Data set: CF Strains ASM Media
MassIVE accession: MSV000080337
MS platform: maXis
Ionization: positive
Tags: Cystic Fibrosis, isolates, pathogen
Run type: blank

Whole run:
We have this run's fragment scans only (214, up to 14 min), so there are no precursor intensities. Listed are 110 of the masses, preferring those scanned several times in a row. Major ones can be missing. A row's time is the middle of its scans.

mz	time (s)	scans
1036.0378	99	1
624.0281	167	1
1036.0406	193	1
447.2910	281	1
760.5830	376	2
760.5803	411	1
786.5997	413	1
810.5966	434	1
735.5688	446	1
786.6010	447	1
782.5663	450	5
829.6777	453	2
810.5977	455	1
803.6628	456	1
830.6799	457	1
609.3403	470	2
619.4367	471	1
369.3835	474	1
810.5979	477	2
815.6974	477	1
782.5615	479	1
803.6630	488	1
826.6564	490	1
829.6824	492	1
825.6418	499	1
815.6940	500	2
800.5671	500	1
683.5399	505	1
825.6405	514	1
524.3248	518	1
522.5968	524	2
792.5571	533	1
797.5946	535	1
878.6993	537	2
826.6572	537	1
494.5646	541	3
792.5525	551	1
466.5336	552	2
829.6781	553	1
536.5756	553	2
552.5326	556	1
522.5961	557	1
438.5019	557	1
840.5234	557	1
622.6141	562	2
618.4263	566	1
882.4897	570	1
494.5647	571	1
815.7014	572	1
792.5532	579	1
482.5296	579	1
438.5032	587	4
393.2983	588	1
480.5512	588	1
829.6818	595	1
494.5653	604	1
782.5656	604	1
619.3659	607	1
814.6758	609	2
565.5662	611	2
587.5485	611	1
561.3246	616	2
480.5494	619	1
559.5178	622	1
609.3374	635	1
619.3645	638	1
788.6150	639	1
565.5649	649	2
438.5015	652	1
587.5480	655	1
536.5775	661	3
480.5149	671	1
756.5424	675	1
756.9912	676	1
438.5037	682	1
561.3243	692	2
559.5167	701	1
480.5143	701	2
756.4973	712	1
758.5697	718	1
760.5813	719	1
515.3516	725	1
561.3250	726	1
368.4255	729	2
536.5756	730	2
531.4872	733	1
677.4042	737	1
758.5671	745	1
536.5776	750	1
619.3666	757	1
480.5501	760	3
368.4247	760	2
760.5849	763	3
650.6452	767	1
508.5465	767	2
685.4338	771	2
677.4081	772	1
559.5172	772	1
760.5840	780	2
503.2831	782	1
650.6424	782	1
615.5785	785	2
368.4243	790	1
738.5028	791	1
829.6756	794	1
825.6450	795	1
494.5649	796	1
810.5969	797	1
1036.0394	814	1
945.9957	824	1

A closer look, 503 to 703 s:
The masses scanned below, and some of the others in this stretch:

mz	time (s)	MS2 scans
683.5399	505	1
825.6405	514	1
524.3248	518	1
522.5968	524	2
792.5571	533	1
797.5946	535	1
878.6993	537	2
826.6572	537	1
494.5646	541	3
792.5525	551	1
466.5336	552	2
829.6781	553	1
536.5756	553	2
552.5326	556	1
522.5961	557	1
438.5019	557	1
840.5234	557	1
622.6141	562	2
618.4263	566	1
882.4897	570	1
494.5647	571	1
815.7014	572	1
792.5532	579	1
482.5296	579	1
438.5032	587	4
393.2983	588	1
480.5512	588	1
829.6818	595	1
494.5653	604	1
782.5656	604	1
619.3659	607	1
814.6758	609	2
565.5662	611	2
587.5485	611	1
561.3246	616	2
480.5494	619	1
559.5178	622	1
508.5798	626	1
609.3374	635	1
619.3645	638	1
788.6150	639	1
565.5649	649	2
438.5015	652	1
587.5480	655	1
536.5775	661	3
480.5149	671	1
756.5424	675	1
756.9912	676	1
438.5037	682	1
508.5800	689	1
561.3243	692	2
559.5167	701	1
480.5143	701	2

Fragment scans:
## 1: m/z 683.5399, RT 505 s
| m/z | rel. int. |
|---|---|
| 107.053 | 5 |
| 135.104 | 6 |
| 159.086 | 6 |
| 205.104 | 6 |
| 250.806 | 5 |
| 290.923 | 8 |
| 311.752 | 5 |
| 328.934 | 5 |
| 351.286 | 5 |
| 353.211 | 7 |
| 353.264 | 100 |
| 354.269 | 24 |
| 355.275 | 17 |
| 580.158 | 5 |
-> Ion formula probably C38H76NaO8+. A better scan would help confirm this. Confidence 0.90.
Peak assignments: 351.286 C20H40NaO3+; 353.264 C19H38NaO4+

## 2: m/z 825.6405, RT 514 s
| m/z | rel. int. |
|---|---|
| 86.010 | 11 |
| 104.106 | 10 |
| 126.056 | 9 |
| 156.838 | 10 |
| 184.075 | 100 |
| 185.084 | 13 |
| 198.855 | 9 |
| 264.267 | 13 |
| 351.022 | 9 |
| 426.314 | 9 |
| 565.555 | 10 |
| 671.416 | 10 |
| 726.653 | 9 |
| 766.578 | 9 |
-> Ion formula probably C47H90N2O7P+. A better scan would help confirm this. Confidence 0.74.
Peak assignments: 104.106 C5H14NO+; 126.056 C6H8NO2+; 264.267 C18H34N+; 726.653 C44H89NO4P+ (C3HNO3 lost); 766.578 C44H81NO7P+ (C3H9N lost)

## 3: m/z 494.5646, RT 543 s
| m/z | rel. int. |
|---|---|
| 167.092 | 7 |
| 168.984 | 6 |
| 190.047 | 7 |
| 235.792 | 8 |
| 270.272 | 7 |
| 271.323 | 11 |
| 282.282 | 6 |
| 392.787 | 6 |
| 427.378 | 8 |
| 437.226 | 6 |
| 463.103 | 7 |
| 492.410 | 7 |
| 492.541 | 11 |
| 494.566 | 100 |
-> Ion formula probably C34H72N+. A better scan would help confirm this.

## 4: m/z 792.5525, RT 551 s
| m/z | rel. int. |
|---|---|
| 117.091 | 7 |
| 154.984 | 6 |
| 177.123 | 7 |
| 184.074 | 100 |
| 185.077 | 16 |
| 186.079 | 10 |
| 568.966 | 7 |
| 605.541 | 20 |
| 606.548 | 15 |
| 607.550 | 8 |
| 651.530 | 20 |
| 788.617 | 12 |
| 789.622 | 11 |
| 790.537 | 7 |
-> Ion formula probably C45H79NO8P+. Confidence 0.86. Class: Glycerophospholipids.
Peak assignments: 117.091 C6H13O2+; 184.074 C5H15NO4P+; 606.548 C38H72NO4+ (C7H7O4P lost)

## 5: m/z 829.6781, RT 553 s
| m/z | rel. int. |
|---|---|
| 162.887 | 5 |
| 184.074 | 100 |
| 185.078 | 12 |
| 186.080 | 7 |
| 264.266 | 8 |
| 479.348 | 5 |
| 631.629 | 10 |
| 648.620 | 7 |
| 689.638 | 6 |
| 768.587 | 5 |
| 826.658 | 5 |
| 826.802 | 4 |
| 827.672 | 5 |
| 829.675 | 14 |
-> Ion formula probably C47H94N2O7P+. Confidence 0.64.
Peak assignments: 184.074 C5H15NO4P+; 479.348 C25H52O6P+

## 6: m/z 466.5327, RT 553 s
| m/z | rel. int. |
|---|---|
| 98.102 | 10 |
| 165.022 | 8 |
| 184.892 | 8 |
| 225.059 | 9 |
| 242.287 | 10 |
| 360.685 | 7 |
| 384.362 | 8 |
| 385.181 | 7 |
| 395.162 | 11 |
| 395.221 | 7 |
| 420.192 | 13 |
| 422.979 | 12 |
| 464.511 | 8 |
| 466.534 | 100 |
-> Ion formula probably C32H68N+. A better scan would help confirm this.

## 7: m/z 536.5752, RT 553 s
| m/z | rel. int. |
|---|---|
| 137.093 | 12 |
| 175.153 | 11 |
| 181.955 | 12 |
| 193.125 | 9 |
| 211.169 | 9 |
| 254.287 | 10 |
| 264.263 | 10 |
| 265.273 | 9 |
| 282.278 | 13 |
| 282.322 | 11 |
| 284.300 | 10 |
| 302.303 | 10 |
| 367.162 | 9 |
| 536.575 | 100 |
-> Ion formula probably C36H74NO+.

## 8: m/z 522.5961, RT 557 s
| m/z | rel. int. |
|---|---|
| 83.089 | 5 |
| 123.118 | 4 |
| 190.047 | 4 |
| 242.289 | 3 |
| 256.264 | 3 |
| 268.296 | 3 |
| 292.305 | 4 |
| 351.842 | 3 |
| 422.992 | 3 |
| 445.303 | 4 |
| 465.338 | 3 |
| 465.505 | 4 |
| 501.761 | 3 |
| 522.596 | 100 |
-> Ion formula probably C36H76N+. A better scan would help confirm this.

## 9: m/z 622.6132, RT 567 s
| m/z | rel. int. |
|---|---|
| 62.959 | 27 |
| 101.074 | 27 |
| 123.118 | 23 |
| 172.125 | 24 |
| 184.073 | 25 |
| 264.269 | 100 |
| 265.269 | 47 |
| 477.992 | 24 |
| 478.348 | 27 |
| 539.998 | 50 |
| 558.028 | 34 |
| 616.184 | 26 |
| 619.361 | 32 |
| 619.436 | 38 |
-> Ion formula probably C40H80NO3+.

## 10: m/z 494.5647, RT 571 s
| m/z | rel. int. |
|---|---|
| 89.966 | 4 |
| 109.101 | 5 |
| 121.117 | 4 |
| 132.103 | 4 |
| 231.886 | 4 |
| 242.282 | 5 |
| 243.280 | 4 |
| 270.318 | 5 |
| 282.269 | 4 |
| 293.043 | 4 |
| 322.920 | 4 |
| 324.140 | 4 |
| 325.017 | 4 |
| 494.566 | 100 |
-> Ion formula probably C34H72N+.

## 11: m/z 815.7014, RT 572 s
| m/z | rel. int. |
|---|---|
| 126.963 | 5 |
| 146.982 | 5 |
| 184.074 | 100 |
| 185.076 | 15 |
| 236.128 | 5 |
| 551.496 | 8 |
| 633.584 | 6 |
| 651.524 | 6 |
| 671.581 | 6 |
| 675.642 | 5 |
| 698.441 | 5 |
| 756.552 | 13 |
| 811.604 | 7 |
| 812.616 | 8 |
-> Probably SM 42:1;O2, C47H95N2O6P, as [M+H]+. Confidence 0.74.
Peak assignments: 236.128 C13H18NO3+; 671.581 C39H80N2O4P+ (C8H16O2 lost)

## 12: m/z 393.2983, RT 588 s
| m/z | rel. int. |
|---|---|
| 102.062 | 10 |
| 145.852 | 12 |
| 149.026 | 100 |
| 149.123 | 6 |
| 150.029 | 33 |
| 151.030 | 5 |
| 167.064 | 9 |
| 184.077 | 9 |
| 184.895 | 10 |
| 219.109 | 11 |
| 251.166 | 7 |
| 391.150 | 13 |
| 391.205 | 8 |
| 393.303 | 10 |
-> Ion formula probably C22H42NaO4+. A better scan would help confirm this. Much of the strong signal is not assigned to this ion.

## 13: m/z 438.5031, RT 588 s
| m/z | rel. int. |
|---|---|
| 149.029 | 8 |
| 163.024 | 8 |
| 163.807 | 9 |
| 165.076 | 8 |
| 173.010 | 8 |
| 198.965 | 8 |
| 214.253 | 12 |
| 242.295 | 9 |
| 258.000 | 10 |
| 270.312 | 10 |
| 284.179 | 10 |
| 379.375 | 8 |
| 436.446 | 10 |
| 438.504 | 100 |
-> Ion formula probably C30H64N+.

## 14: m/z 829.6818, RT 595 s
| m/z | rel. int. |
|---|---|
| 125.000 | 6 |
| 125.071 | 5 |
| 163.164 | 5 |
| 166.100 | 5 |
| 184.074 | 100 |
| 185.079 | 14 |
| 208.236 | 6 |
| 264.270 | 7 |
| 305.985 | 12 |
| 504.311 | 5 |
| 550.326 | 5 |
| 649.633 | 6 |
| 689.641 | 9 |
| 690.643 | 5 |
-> Ion C47H94N2O7P+, likely [M+H]+ of C47H93N2O7P; structure open. Confidence 0.74.
Peak assignments: 125.000 C2H6O4P+; 125.071 C6H9N2O+; 184.074 C5H15NO4P+; 264.270 C18H34N+; 504.311 C25H47NO7P+; 649.633 C46H81O+; 690.643 C44H84NO4+ (C3H10NO3P lost)

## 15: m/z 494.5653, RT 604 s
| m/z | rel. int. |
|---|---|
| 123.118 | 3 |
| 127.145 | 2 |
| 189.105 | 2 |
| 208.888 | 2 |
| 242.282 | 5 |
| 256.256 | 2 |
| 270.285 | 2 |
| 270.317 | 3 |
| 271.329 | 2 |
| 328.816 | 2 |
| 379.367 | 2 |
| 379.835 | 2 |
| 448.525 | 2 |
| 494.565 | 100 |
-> Ion formula probably C34H72N+.

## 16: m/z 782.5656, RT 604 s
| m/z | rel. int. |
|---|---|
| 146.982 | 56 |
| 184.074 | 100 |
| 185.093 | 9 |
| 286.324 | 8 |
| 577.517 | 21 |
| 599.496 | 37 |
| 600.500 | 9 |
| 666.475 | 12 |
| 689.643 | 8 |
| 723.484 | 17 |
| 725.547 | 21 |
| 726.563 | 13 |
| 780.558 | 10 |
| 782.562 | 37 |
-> Ion formula probably C42H82NNaO8P+. Confidence 0.74. Class: Glycerophospholipids.
Peak assignments: 146.982 C2H5NaO4P+

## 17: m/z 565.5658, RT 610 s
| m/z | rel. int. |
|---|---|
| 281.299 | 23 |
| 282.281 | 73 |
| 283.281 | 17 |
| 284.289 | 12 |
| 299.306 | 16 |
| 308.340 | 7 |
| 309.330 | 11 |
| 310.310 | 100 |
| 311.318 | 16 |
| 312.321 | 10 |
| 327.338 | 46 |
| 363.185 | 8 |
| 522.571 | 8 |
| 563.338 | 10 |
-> [M+H]+ of C36H72N2O2; probably N-[2-(hexadecanoylamino)ethyl]octadecanamide, CCCCCCCCCCCCCCCCCC(=O)NCCNC(=O)CCCCCCCCCCCCCCC or a near isomer. Confidence 0.73. Class: Fatty Acyls. A better scan would help confirm this.
Peak assignments: 282.281 C18H36NO+; 299.306 C18H39N2O+; 310.310 C20H40NO+; 327.338 C20H43N2O+

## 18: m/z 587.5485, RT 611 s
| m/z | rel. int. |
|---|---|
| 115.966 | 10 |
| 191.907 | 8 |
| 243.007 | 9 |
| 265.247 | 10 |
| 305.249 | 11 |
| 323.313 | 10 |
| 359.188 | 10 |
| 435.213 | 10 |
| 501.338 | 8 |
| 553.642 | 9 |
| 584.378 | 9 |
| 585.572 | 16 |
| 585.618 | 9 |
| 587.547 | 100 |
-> Comes out with scan 17, and together they fit one molecule, C36H72N2O2, as [M+H]+ there and [M+Na]+ here. That would make the ion C36H72N2NaO2+.

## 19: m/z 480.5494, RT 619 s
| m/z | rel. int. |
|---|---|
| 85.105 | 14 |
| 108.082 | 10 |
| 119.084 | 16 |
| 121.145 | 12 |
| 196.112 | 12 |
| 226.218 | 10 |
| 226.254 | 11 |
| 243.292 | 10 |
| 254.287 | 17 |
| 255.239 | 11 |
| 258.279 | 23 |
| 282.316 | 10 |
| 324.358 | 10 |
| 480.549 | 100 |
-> Ion formula probably C33H70N+. A better scan would help confirm this.

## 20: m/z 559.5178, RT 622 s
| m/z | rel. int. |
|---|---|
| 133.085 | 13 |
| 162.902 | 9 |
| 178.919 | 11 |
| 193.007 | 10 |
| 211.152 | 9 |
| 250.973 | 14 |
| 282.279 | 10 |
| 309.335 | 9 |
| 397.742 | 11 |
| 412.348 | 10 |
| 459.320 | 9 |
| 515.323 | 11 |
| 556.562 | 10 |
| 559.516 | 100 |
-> Ion formula probably C34H68N2NaO2+. Another ion of the same compound would help confirm this.

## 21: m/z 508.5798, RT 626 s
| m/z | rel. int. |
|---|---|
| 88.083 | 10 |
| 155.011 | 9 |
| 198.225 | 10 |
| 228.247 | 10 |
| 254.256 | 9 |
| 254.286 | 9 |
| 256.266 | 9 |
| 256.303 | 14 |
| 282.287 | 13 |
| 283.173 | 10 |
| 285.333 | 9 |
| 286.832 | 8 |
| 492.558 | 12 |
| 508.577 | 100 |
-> Ion formula probably C35H74N+. A better scan would help confirm this.

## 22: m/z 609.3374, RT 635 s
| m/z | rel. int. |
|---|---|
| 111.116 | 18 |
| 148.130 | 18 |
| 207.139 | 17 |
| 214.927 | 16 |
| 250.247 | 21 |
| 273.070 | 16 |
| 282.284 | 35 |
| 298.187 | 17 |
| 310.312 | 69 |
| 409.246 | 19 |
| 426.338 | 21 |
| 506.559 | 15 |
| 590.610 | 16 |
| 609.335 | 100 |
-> No annotation.

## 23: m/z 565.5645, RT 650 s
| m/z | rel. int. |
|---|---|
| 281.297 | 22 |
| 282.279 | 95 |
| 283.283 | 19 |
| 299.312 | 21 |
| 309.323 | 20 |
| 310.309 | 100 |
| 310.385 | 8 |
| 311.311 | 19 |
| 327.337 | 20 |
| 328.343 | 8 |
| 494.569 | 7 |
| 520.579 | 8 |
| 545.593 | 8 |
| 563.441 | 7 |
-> [M+H]+ of C36H72N2O2; probably N-[2-(hexadecanoylamino)ethyl]octadecanamide, CCCCCCCCCCCCCCCCCC(=O)NCCNC(=O)CCCCCCCCCCCCCCC or a near isomer. Confidence 0.74. Class: Fatty Acyls. A better scan would help confirm this.
Peak assignments: 281.297 C18H37N2+; 282.279 C18H36NO+; 310.309 C20H40NO+; 327.337 C20H43N2O+; 494.569 C34H72N+ (C2HNO2 lost)

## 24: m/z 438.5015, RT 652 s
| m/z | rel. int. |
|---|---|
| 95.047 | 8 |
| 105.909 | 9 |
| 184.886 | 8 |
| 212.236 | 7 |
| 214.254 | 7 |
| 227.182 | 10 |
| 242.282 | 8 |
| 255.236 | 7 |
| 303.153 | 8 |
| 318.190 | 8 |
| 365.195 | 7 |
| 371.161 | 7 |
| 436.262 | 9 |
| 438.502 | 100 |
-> Ion formula probably C30H64N+. A better scan would help confirm this.

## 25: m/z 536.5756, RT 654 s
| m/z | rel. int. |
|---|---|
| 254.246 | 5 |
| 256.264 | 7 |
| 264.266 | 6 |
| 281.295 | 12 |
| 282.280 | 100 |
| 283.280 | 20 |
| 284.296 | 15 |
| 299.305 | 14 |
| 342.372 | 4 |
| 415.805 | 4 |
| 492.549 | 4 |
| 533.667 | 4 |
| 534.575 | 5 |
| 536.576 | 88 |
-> Ion formula probably C36H74NO+. A better scan would help confirm this. Confidence 0.78.
Possible structures for C36H73NO [M+H]+ (probability): N-octadecyloctadecan-1-imine oxide, CCCCCCCCCCCCCCCCCC=[N+]([O-])CCCCCCCCCCCCCCCCCC, p=0.21; N-octadecyloctadecanamide, CCCCCCCCCCCCCCCCCCNC(=O)CCCCCCCCCCCCCCCCC, p=0.06; 16-methyl-N-(16-methylheptadecyl)heptadecanamide, CC(C)CCCCCCCCCCCCCCCNC(=O)CCCCCCCCCCCCCCC(C)C, p=0.05; other, p=0.68
Peak assignments: 254.246 C16H32NO+; 256.264 C16H34NO+; 282.280 C18H36NO+; 284.296 C18H38NO+; 536.576 C36H74NO+ (precursor)

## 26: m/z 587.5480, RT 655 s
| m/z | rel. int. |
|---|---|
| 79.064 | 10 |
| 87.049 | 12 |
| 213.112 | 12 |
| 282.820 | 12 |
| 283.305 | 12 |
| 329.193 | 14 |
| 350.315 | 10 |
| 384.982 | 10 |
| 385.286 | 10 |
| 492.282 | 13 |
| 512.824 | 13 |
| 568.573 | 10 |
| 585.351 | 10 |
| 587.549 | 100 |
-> Ion formula probably C36H72N2NaO2+. Another ion of the same compound would help confirm this.

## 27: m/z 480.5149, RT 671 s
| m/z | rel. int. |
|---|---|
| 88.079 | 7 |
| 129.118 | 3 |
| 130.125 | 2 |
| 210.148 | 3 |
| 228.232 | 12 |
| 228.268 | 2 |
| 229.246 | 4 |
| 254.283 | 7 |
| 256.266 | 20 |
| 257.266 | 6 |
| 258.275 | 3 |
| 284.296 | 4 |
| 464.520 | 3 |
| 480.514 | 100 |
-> Ion C32H66NO+, likely [M+H]+ of C32H65NO; structure open. Confidence 0.78.
Possible structures for C32H65NO [M+H]+ (probability): N-hexadecylhexadecanamide, CCCCCCCCCCCCCCCCNC(=O)CCCCCCCCCCCCCCC, p=0.38; N-octadecyltetradecanamide, CCCCCCCCCCCCCCCCCCNC(=O)CCCCCCCCCCCCC, p=0.21; other, p=0.41
Peak assignments: 228.232 C14H30NO+; 228.268 C15H34N+; 254.283 C17H36N+; 256.266 C16H34NO+; 284.296 C18H38NO+ (C14H28 lost); 480.514 C32H66NO+ (precursor)

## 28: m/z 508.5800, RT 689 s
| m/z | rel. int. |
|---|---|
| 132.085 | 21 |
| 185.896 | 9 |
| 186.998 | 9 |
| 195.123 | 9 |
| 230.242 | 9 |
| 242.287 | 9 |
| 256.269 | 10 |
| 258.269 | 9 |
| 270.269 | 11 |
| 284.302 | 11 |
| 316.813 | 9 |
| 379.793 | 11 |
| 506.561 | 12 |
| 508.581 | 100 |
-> Ion formula probably C35H74N+. A better scan would help confirm this.

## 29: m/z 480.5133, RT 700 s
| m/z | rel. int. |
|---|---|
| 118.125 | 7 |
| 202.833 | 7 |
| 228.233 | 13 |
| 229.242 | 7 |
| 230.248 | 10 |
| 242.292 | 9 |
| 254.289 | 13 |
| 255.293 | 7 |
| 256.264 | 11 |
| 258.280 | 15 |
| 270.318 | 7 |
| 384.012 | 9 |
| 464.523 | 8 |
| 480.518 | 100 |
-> Ion formula probably C32H66NO+.

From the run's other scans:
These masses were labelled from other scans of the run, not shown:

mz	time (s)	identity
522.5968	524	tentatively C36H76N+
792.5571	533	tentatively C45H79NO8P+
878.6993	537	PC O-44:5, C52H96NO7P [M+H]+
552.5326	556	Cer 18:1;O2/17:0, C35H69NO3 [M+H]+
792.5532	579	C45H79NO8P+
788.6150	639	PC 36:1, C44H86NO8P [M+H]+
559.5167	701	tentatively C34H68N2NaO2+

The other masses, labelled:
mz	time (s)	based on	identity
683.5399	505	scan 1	tentatively C38H76NaO8+
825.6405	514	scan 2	tentatively C47H90N2O7P+
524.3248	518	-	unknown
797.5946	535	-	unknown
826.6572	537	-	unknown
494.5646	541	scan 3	tentatively C34H72N+
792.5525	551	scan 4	tentatively C45H79NO8P+
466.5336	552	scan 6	tentatively C32H68N+
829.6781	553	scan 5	tentatively C47H94N2O7P+
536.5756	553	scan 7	tentatively C36H74NO+
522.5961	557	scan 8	tentatively C36H76N+
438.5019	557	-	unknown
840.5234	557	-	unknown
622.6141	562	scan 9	tentatively C40H80NO3+
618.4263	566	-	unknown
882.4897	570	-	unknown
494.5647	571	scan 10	tentatively C34H72N+
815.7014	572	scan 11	likely SM 42:1;O2, C47H95N2O6P [M+H]+
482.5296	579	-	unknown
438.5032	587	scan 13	tentatively C30H64N+
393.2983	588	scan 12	tentatively C22H42NaO4+ (the spectrum may be mixed)
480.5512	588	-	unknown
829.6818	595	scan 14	probably C47H93N2O7P [M+H]+
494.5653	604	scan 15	tentatively C34H72N+
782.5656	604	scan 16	tentatively C42H82NNaO8P+
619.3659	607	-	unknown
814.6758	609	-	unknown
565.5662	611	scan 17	likely N-[2-(hexadecanoylamino)ethyl]octadecanamide or an isomer, C36H72N2O2 [M+H]+, usually a lab contaminant
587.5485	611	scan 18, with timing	probably [M+Na]+ of the molecule that gives 565.5662 (likely N-[2-(hexadecanoylamino)ethyl]octadecanamide or an isomer), usually a lab contaminant
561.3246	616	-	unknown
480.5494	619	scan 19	tentatively C33H70N+
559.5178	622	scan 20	tentatively C34H68N2NaO2+
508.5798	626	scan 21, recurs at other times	tentatively C35H74N+ (perhaps background, or a peak's tail)
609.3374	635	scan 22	unknown
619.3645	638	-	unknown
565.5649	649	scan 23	likely N-[2-(hexadecanoylamino)ethyl]octadecanamide or an isomer, C36H72N2O2 [M+H]+, usually a lab contaminant
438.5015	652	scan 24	tentatively C30H64N+
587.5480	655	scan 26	tentatively C36H72N2NaO2+
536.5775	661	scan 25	tentatively C36H74NO+
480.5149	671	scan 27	probably C32H65NO [M+H]+
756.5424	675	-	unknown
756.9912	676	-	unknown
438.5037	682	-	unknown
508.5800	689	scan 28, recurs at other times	tentatively C35H74N+ (perhaps background, or a peak's tail)
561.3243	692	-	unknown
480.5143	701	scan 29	tentatively C32H66NO+

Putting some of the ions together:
- At 611 s, 2 masses probably come from one molecule, likely N-[2-(hexadecanoylamino)ethyl]octadecanamide or an isomer (C36H72N2O2), usually a lab contaminant: 565.5662 [M+H]+ and 587.5485 [M+Na]+.